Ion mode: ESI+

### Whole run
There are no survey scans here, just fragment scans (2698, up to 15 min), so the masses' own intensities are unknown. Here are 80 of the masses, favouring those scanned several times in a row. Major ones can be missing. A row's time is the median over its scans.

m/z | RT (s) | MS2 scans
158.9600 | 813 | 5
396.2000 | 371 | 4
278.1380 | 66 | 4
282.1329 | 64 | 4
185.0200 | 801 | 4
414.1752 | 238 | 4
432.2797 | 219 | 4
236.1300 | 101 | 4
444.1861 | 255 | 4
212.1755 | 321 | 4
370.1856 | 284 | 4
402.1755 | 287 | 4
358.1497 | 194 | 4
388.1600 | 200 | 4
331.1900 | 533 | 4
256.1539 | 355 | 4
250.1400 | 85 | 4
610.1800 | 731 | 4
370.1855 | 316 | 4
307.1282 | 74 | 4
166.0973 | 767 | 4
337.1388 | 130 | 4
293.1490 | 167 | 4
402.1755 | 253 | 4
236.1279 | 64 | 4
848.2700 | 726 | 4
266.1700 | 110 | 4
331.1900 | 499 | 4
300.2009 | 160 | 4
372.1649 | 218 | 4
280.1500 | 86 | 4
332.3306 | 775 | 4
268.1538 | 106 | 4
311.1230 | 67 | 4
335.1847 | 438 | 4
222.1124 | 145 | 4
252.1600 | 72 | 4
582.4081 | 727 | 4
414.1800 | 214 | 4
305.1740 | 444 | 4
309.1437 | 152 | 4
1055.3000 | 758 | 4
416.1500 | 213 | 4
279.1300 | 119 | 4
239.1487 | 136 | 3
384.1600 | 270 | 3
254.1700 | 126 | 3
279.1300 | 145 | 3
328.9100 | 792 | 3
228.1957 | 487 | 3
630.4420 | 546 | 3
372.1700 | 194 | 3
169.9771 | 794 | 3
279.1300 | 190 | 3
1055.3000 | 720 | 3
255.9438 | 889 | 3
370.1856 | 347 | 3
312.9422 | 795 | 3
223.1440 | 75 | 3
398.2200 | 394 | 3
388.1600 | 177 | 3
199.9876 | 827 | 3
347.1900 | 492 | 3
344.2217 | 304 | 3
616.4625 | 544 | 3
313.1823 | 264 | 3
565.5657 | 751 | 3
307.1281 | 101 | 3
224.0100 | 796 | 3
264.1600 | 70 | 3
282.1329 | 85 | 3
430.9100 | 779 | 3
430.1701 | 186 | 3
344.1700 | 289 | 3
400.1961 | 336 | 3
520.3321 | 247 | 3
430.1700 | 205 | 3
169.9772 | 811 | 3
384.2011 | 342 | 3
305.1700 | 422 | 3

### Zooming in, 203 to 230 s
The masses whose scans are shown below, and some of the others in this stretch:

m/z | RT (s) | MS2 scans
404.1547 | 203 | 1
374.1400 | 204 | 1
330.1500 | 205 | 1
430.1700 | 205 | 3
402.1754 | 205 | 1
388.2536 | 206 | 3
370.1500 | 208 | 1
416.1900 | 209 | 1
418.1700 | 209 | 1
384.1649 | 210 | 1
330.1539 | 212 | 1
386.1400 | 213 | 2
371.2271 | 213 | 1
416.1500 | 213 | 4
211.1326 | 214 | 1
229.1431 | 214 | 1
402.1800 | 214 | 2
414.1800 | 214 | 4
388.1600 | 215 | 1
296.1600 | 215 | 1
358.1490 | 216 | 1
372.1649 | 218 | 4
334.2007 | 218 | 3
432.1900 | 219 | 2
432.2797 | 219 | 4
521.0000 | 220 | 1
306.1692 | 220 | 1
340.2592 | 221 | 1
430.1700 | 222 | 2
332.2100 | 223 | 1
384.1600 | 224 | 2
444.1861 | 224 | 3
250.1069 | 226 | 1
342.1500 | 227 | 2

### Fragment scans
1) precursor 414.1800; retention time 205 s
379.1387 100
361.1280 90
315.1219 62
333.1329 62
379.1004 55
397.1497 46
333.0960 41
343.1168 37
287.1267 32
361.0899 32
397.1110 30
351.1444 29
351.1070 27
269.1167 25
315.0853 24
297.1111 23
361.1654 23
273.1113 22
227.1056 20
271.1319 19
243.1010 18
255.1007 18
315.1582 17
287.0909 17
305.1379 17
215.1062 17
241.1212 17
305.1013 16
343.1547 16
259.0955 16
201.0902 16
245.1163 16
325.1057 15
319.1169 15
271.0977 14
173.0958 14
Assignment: Likely metal adduct ion. Estimated probability 0.75.

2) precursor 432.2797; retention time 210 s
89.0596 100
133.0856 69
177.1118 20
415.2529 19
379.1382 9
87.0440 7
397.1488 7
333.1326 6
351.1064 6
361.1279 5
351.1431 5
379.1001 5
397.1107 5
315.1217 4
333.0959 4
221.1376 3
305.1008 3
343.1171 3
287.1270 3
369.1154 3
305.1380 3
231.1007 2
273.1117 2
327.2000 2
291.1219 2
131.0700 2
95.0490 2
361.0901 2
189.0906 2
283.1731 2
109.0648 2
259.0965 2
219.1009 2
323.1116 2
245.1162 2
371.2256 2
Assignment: Likely Nonaethylene glycol, OCCOCCOCCOCCOCCOCCOCCOCCOCCO (C18H38O10, [M+NH4]+). Estimated probability 0.84. Likely class: Organooxygen compounds.
Annotated peaks:
415.2529 C18H39O10+ loss of NH3
177.1118 C8H17O4+ from *CCOCCOCCOCCO
89.0596 C4H9O2+ from *CCOCCO
87.0440 C4H7O2+
Candidates for C18H38O10 [M+NH4]+, with the chance of each:
Nonaethylene glycol, OCCOCCOCCOCCOCCOCCOCCOCCOCCO (0.84)
other (0.16)

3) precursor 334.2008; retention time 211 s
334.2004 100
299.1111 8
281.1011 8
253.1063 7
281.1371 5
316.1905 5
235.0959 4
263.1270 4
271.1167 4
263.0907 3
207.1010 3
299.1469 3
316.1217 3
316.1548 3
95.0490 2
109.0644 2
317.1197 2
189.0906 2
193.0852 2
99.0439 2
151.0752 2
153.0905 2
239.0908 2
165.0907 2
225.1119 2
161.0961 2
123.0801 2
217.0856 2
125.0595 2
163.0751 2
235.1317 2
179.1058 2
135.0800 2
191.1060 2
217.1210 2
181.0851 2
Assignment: Ion C19H28NO4+, likely [M+H]+ of C19H27NO4; structure open. Estimated probability 0.76.
Annotated peaks:
334.2004 precursor
316.1905 C19H26NO3+ loss of H2O
263.1270 C15H19O4+ loss of C4H9N
235.1317 C14H19O3+ loss of C5H9NO
235.0959 C13H15O4+ loss of C6H13N
225.1119 C12H17O4+ loss of C7H11N
217.1210 C14H17O2+ loss of C5H11NO2
217.0856 C13H13O3+ loss of C6H15NO
207.1010 C12H15O3+ loss of C7H13NO
193.0852 C11H13O3+ loss of C8H15NO
191.1060 C12H15O2+ loss of C7H13NO2
189.0906 C12H13O2+ loss of C7H15NO2
181.0851 C10H13O3+ loss of C9H15NO
179.1058 C11H15O2+ loss of C8H13NO2
165.0907 C10H13O2+ loss of C9H15NO2
163.0751 C10H11O2+ loss of C9H17NO2
161.0961 C11H13O+ loss of C8H15NO3
153.0905 C9H13O2+ loss of C10H15NO2
151.0752 C9H11O2+ loss of C10H17NO2
135.0800 C9H11O+ loss of C10H17NO3
125.0595 C7H9O2+
123.0801 C8H11O+
109.0644 C7H9O+
99.0439 C5H7O2+
95.0490 C6H7O+
Candidates for C19H27NO4 [M+H]+, with the chance of each:
Drotebanol, COc1ccc2c(c1OC)C13CCN(C)C(C2)C1(O)CCC(O)C3 (0.09)
C=C1CC(O)C2C(OC(=O)C2N2CCCCC2)C2C(C)C(=O)CC12 (0.04)
other (0.87)

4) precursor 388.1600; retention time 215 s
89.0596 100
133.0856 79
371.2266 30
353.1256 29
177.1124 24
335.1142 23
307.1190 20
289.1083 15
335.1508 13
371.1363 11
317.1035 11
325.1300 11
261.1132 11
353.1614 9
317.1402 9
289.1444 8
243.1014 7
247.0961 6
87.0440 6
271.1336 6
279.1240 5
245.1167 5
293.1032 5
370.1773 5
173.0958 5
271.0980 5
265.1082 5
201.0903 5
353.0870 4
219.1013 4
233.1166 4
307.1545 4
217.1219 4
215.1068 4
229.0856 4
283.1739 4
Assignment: Ion C17H26NO9+, likely [M+NH4]+ of C17H22O9; structure open. A better scan would help confirm this. Estimated probability 0.92.
Annotated peaks:
247.0961 C14H15O4+
245.1167 C15H17O3+
243.1014 C15H15O3+
233.1166 C14H17O3+ loss of C3H9NO6
219.1013 C13H15O3+ loss of C4H11NO6
217.1219 C14H17O2+ loss of C3H9NO7
215.1068 C14H15O2+
201.0903 C13H13O2+
177.1124 C8H17O4+
173.0958 C12H13O+
89.0596 C4H9O2+
87.0440 C4H7O2+

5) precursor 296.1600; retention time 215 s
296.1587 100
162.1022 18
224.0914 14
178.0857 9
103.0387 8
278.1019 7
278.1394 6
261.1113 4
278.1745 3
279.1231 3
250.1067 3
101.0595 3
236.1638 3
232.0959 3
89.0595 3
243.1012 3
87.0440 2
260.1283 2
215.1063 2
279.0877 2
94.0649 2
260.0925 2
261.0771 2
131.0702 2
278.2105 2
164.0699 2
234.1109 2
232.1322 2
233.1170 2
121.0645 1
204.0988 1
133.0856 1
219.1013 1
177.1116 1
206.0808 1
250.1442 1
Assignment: Tentative formulas, best first: C14H22N3O4+ 0.27. Small ions: 162.1022 C9H12N3+, 131.0702 C6H11O3+, 121.0645 C8H9O+, 103.0387 C4H7O3+, 101.0595 C5H9O2+, 94.0649 C6H8N+, 89.0595 C4H9O2+, 87.0440 C4H7O2+.

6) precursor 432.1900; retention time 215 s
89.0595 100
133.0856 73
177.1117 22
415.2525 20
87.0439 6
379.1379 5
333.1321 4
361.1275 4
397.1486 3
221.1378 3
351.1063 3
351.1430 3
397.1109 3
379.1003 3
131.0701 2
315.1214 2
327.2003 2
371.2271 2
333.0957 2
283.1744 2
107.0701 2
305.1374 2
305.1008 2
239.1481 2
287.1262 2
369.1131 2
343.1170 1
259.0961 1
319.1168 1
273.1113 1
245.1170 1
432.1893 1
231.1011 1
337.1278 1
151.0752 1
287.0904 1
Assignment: Small ions: 89.0595 C4H9O2+, 87.0439 C4H7O2+.

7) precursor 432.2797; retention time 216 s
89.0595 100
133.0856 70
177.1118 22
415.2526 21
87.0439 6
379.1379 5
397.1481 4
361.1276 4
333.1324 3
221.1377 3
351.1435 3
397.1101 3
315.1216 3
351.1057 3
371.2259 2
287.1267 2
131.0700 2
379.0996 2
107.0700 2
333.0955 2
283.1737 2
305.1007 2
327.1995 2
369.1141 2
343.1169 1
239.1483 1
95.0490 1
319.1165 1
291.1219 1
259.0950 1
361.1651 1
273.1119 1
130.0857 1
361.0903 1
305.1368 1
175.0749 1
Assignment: Likely Nonaethylene glycol, OCCOCCOCCOCCOCCOCCOCCOCCOCCO (C18H38O10, [M+NH4]+). Estimated probability 0.86.
Annotated peaks:
415.2526 C18H39O10+ loss of NH3
177.1118 C8H17O4+ from *CCOCCOCCOCCO
89.0595 C4H9O2+ from *CCOCCO
87.0439 C4H7O2+
Candidates for C18H38O10 [M+NH4]+, with the chance of each:
Nonaethylene glycol, OCCOCCOCCOCCOCCOCCOCCOCCOCCO (0.86)
other (0.14)

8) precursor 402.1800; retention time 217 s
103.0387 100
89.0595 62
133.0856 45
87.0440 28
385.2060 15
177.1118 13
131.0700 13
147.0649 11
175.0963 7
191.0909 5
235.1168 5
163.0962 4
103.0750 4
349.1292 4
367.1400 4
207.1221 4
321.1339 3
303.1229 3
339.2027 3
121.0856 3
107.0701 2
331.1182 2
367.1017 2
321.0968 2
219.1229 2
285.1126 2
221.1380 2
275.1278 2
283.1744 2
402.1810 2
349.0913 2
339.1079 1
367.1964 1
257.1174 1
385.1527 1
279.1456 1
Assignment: Likely metal adduct ion. A better scan would help confirm this. Estimated probability 0.83.

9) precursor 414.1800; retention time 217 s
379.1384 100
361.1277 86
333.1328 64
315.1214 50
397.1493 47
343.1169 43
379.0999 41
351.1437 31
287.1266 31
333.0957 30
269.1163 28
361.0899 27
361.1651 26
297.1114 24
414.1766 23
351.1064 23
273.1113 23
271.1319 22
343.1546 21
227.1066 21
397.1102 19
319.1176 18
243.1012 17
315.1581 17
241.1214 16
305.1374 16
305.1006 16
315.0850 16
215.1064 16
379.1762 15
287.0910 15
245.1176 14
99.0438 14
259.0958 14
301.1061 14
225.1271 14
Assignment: Likely metal adduct ion. Estimated probability 0.75.

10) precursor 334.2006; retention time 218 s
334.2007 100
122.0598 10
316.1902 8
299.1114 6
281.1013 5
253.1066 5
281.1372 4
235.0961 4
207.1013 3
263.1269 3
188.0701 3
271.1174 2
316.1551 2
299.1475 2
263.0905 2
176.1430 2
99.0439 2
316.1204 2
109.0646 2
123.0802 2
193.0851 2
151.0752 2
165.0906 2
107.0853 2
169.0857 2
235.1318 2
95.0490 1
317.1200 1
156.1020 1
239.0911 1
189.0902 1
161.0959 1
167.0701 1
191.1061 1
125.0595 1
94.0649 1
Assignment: Ion formula probably C19H28NO4+. Estimated probability 0.88.
Annotated peaks:
334.2007 precursor
316.1902 C19H26NO3+ loss of H2O
263.1269 C15H19O4+ loss of C4H9N
235.1318 C14H19O3+ loss of C5H9NO
235.0961 C13H15O4+ loss of C6H13N
207.1013 C12H15O3+ loss of C7H13NO
193.0851 C11H13O3+ loss of C8H15NO
191.1061 C12H15O2+ loss of C7H13NO2
189.0902 C12H13O2+ loss of C7H15NO2
188.0701 C11H10NO2+ loss of C8H18O2
176.1430 C12H18N+ loss of C7H10O4
169.0857 C9H13O3+ loss of C10H15NO
167.0701 C9H11O3+ loss of C10H17NO
165.0906 C10H13O2+ loss of C9H15NO2
161.0959 C11H13O+ loss of C8H15NO3
156.1020 C8H14NO2+ loss of C11H14O2
151.0752 C9H11O2+ loss of C10H17NO2
125.0595 C7H9O2+
123.0802 C8H11O+
122.0598 C7H8NO+
109.0646 C7H9O+
107.0853 C8H11+
99.0439 C5H7O2+
95.0490 C6H7O+
94.0649 C6H8N+

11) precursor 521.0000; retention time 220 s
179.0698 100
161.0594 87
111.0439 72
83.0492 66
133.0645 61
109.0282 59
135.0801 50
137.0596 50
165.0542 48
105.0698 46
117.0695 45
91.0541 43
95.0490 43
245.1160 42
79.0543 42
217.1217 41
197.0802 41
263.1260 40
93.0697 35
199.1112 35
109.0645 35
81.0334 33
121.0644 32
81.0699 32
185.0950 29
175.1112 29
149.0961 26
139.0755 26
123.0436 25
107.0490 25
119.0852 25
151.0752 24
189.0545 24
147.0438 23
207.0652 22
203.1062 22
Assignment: Small ions: 149.0961 C10H13O+, 139.0755 C8H11O2+, 135.0801 C9H11O+, 123.0436 C7H7O2+, 121.0644 C8H9O+, 119.0852 C9H11+, 117.0695 C9H9+, 111.0439 C6H7O2+, 109.0645 C7H9O+, 109.0282 C6H5O2+, 107.0490 C7H7O+, 105.0698 C8H9+, 95.0490 C6H7O+, 93.0697 C7H9+, 91.0541 C7H7+, 83.0492 C5H7O+, 81.0699 C6H9+, 81.0334 C5H5O+, 79.0543 C6H7+.

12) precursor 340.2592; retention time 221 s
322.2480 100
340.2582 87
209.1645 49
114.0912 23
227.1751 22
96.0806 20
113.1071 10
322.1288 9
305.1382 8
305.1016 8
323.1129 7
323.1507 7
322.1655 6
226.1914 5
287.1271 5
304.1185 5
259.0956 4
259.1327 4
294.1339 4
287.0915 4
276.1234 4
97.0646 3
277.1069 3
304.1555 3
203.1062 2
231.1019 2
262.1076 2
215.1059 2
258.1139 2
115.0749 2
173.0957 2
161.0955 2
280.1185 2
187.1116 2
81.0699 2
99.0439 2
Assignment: [M+H]+ of C18H33N3O3; best candidate, uncertain: O=C1CCCCCNC(=O)CCCCCNC(=O)CCCCCN1. Estimated probability 0.68.
Annotated peaks:
340.2582 precursor
322.2480 C18H32N3O2+ loss of H2O
227.1751 C12H23N2O2+ loss of C6H11NO
226.1914 C12H24N3O+ loss of C6H10O2
209.1645 C12H21N2O+ loss of C6H13NO2
114.0912 C6H12NO+
113.1071 C6H13N2+
96.0806 C6H10N+
Candidates, with the chance of each:
O=C1CCCCCNC(=O)CCCCCNC(=O)CCCCCN1 as [M+H]+ (0.68)
6-[6-(6-aminohexanoylamino)hexanoylamino]hexanoic acid, NCCCCCC(=O)NCCCCCC(=O)NCCCCCC(=O)O as [M+H-H2O]+ (0.03)
other (0.29)

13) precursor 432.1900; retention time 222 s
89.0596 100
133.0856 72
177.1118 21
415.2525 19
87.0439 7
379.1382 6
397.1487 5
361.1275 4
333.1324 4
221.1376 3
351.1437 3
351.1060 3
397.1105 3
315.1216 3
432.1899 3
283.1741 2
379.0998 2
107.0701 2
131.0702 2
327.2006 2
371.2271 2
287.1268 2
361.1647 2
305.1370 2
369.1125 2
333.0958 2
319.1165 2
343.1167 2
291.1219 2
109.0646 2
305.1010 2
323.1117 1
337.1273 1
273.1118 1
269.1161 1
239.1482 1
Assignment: Small ions: 89.0596 C4H9O2+, 87.0439 C4H7O2+.

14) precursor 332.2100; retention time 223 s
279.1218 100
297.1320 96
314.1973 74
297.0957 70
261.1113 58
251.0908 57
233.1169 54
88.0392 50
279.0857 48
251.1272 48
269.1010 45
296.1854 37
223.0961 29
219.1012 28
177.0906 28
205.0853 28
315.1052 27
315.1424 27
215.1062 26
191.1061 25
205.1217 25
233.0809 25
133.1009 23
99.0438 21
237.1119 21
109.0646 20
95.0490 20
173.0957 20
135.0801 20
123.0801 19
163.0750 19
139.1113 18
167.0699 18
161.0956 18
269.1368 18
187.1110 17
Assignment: Likely calcium adduct ion: CaC16H33N2ONa+. Estimated probability 0.55.

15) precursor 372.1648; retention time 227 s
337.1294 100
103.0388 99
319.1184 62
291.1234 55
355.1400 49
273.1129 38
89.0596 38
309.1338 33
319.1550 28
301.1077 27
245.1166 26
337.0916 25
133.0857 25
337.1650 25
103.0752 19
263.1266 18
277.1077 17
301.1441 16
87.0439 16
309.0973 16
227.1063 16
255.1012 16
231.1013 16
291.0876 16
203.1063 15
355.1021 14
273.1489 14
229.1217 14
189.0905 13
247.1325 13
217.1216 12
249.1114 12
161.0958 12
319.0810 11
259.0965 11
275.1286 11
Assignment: Ion C17H26NO8+, likely [M+NH4]+ of C17H22O8; structure open. Estimated probability 0.98.
Annotated peaks:
309.1338 C16H21O6+ loss of CH5NO2
309.0973 C15H17O7+
301.1077 C17H17O5+
277.1077 C15H17O5+
263.1266 C15H19O4+ loss of C2H7NO4
259.0965 C15H15O4+
255.1012 C16H15O3+
249.1114 C14H17O4+ loss of C3H9NO4
247.1325 C15H19O3+ loss of C2H7NO5
245.1166 C15H17O3+
231.1013 C14H15O3+
229.1217 C15H17O2+
227.1063 C15H15O2+
217.1216 C14H17O2+ loss of C3H9NO6
203.1063 C13H15O2+ loss of C4H11NO6
189.0905 C12H13O2+ loss of C5H13NO6
161.0958 C11H13O+
103.0752 C5H11O2+
103.0388 C4H7O3+
89.0596 C4H9O2+
87.0439 C4H7O2+

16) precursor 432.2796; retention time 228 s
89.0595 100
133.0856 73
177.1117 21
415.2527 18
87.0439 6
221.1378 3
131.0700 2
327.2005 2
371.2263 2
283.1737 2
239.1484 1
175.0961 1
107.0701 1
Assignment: Likely Nonaethylene glycol, OCCOCCOCCOCCOCCOCCOCCOCCOCCO (C18H38O10, [M+NH4]+). Estimated probability 0.88.
Annotated peaks:
415.2527 C18H39O10+ loss of NH3
177.1117 C8H17O4+ from *CCOCCOCCOCCO
89.0595 C4H9O2+ from *CCOCCO
87.0439 C4H7O2+
Candidates for C18H38O10 [M+NH4]+, with the chance of each:
Nonaethylene glycol, OCCOCCOCCOCCOCCOCCOCCOCCOCCO (0.88)
other (0.12)

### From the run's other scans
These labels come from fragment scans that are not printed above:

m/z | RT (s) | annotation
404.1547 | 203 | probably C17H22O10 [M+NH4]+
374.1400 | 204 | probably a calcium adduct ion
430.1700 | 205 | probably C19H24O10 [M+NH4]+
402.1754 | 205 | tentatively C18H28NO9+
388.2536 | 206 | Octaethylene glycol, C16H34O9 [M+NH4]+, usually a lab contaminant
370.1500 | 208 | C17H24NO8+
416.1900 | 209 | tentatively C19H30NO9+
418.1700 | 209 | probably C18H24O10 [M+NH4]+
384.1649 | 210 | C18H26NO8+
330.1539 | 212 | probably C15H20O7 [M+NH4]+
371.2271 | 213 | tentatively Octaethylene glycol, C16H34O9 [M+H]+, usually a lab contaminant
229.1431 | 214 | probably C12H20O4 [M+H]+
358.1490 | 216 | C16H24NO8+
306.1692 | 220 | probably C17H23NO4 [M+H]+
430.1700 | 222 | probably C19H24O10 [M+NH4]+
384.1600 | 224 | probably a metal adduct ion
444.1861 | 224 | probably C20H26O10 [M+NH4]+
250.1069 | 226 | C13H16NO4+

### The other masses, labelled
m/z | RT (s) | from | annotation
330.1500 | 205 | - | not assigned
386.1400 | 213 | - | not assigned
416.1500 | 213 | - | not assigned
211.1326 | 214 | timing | probably [M+H-H2O]+ of the molecule that gives 229.1431 (C12H20O4)
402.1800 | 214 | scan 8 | probably a metal adduct ion
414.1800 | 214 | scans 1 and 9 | probably a metal adduct ion
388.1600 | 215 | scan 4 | probably C17H22O9 [M+NH4]+
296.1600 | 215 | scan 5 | not assigned
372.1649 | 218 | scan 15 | probably C17H22O8 [M+NH4]+
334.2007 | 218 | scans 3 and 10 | probably C19H27NO4 [M+H]+
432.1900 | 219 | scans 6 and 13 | not assigned
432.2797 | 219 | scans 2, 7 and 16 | likely Nonaethylene glycol, C18H38O10 [M+NH4]+, usually a lab contaminant
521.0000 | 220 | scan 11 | not assigned
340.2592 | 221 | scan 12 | tentatively O=C1CCCCCNC(=O)CCCCCNC(=O)CCCCCN1, C18H33N3O3 [M+H]+, usually a lab contaminant
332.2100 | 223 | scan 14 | probably a calcium adduct ion
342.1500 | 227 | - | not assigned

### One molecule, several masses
- At 214 s, 2 masses probably come from one molecule, C12H20O4: 229.1431 [M+H]+ and 211.1326 [M+H-H2O]+.